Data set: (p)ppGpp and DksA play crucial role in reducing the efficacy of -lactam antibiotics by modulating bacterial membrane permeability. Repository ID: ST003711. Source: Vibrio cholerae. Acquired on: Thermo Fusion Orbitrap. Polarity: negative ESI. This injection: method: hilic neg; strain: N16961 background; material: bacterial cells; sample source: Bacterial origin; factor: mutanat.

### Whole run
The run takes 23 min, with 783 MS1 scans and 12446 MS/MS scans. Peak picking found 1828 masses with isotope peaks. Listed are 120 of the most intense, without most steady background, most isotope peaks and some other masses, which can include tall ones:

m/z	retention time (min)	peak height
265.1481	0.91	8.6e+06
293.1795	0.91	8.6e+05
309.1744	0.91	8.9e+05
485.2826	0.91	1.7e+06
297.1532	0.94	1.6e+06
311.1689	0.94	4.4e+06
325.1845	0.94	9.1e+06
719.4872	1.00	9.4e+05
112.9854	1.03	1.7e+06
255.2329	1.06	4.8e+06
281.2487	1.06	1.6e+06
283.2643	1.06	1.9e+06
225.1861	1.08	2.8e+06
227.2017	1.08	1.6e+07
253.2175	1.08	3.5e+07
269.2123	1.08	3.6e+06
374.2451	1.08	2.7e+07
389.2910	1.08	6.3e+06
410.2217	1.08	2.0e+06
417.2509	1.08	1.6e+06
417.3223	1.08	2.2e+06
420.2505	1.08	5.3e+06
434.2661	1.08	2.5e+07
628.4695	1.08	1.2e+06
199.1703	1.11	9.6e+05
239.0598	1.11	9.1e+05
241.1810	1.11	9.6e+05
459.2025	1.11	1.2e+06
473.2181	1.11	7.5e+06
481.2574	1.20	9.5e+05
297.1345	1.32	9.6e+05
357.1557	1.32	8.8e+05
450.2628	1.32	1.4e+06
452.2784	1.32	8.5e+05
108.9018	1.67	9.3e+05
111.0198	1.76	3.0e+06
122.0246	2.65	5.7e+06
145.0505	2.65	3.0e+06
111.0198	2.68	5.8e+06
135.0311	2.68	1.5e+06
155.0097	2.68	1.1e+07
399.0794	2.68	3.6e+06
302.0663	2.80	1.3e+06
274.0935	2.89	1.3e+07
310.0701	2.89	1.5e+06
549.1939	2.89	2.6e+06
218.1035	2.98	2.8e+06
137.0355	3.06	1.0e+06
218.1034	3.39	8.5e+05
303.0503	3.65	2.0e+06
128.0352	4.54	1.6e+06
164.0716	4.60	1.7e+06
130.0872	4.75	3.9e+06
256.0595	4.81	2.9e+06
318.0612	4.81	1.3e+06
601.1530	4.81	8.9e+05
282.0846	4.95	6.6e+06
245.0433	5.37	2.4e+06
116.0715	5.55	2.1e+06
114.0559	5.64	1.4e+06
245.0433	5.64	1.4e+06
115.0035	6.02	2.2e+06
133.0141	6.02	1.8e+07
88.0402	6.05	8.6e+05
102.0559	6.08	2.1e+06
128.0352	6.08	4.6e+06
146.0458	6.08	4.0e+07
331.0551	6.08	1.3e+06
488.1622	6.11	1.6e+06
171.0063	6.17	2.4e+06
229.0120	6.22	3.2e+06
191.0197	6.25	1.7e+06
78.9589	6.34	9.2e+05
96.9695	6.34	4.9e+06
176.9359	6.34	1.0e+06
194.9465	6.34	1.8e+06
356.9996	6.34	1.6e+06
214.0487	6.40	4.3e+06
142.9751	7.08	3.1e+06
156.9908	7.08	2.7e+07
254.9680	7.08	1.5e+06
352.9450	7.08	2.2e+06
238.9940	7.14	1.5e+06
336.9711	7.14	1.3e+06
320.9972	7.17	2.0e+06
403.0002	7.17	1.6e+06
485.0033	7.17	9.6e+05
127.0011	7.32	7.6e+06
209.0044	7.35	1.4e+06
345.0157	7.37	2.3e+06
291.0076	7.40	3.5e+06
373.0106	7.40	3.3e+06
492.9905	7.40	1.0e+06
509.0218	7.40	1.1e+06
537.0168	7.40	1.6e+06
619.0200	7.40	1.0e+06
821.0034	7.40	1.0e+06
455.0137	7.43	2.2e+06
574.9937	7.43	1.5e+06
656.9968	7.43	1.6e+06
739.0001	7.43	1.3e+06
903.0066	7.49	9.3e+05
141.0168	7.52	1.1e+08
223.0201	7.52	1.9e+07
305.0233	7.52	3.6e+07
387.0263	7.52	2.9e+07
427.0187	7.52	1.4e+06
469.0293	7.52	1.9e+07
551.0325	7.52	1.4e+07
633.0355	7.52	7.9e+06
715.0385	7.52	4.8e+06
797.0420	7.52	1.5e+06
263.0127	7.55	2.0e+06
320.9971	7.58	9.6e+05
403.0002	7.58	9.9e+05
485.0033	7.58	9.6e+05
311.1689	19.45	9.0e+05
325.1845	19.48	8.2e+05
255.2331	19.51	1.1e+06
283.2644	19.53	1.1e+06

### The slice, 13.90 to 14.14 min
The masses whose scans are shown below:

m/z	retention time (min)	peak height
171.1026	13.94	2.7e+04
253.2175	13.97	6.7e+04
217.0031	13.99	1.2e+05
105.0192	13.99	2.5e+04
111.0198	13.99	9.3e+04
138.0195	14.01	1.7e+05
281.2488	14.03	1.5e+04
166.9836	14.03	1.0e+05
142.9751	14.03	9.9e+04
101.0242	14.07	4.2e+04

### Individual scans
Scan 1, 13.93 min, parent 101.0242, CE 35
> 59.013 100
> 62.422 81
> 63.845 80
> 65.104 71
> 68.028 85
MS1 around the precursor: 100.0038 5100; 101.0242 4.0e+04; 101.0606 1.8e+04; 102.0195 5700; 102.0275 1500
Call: The ion is C4H5O3-. A better scan would help confirm this. Some main peaks are unassigned, so the spectrum may be mixed.

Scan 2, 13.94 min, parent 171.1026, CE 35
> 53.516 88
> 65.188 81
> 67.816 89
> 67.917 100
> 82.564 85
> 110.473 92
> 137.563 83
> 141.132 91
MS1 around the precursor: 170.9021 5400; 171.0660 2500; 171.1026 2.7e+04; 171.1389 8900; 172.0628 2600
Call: Ion formula probably C9H15O3-. A better scan would help confirm this. Some main peaks are unassigned, so the spectrum may be mixed.

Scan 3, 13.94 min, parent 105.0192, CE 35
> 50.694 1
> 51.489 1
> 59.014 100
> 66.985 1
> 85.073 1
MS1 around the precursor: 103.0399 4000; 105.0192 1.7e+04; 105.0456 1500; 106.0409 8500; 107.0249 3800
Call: The ion is C3H5O4-. (p = 1.00).
Fragment ions: 59.014 C2H3O2-

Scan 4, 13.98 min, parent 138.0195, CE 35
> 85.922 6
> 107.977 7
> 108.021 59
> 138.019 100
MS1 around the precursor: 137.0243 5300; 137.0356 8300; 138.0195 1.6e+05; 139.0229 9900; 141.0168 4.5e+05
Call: Likely formula C6H5NO3 ([M-H]-, ion C6H4NO3-).

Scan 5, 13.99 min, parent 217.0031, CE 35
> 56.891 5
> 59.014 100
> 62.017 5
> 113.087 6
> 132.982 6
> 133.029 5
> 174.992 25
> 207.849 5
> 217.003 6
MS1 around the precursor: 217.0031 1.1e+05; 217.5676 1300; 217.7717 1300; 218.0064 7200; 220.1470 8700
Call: Mass differences fit C2H2O to 174.992. Formula candidates: C4H11O6P2- 0.22. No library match.

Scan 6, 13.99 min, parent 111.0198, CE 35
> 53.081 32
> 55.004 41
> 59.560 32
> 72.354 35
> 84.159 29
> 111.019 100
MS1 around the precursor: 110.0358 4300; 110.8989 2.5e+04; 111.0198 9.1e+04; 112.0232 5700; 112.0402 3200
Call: The ion is C4H3N2O2-. A better scan would help confirm this. Some main peaks are unassigned, so the spectrum may be mixed.

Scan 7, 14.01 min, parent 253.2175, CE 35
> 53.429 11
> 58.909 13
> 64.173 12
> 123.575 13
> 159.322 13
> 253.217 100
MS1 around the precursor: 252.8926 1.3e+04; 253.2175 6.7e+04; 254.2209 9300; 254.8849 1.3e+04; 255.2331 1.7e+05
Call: Ion formula probably C16H29O2-. A better scan would help confirm this.

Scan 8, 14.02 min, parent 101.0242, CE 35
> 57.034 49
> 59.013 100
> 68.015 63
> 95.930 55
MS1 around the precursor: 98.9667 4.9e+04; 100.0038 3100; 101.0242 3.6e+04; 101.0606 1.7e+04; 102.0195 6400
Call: Likely formula C4H6O3 ([M-H]-, ion C4H5O3-). (p = 0.75).
Fragment ions: 57.034 C3H5O-; 59.013 C2H3O2-
Possible structures for C4H6O3 [M-H]- (probability): 3-hydroxybut-3-enoic Acid, C=C(O)CC(=O)O: 5%; 3-hydroxybut-2-enoic acid, CC(O)=CC(=O)O: 4%; 3,3-dihydroxycyclobutan-1-one, O=C1CC(O)(O)C1: 4%; Acetic anhydride, CC(=O)OC(C)=O: 3%; other: 84%

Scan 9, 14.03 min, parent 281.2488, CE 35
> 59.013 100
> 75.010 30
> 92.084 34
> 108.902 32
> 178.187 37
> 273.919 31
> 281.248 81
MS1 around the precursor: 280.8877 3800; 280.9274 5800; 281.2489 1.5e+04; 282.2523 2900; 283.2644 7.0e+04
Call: Ion formula probably C18H33O2-.

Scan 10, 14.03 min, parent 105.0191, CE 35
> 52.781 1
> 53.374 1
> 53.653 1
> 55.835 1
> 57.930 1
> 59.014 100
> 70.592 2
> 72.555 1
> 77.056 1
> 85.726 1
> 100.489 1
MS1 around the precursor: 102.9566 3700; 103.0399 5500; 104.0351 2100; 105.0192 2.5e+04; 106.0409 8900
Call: Ion formula probably C3H5O4-. (p = 0.89).
Fragment ions: 59.014 C2H3O2-

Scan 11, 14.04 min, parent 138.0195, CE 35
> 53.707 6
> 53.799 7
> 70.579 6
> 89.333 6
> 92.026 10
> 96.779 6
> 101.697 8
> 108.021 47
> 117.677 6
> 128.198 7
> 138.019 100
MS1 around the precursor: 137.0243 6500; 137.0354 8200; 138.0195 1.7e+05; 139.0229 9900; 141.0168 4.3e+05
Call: Likely formula C6H5NO3 ([M-H]-, ion C6H4NO3-).

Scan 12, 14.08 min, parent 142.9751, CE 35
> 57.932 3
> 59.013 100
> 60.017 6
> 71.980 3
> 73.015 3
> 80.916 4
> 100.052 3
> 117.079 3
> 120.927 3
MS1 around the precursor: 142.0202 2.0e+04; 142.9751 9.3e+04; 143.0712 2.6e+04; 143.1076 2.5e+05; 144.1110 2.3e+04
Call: Ion formula probably C2H4ClO5-. This ion alone may not settle the call. (p = 0.78) The spectrum may be mixed.

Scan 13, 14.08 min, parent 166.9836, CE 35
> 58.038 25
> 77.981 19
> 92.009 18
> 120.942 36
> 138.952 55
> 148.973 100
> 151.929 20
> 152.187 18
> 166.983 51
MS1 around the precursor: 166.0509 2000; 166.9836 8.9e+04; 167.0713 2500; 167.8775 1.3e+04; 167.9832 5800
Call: Reads as inorganic or metal-containing ion. A better scan would help confirm this. (p = 0.78)

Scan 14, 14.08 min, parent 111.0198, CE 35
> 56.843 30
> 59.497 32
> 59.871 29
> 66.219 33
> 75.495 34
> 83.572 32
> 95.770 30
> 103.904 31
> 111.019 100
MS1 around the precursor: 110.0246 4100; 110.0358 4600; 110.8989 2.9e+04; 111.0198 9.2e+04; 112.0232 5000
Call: The ion is C4H3N2O2-. A better scan would help confirm this. Some main peaks are unassigned, so the spectrum may be mixed.

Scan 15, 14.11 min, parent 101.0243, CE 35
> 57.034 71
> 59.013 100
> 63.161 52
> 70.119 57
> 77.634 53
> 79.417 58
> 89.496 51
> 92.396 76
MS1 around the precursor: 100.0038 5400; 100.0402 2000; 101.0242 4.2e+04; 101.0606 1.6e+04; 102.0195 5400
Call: Likely formula C4H6O3 ([M-H]-, ion C4H5O3-). Some main peaks are unassigned, so the spectrum may be mixed.

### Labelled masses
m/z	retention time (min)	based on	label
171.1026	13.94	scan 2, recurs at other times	tentatively C9H15O3- (the spectrum may be mixed) (perhaps background, or a peak's tail)
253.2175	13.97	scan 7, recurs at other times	tentatively C16H29O2- (perhaps background, or a peak's tail)
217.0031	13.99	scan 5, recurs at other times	unknown (perhaps background, or a peak's tail)
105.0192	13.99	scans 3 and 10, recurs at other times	C3H5O4- (perhaps background, or a peak's tail)
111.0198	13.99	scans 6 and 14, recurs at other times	probably C4H3N2O2- (the spectrum may be mixed) (perhaps background, or a peak's tail)
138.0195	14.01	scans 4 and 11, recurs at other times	probably C6H5NO3 [M-H]- (perhaps background, or a peak's tail)
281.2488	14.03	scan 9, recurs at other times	tentatively C18H33O2- (perhaps background, or a peak's tail)
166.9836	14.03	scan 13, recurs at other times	probably an inorganic or metal-containing ion (perhaps background, or a peak's tail)
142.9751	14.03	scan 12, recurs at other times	tentatively C2H4ClO5- (the spectrum may be mixed) (perhaps background, or a peak's tail)
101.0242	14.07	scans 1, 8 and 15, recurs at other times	probably C4H6O3 [M-H]- (perhaps background, or a peak's tail)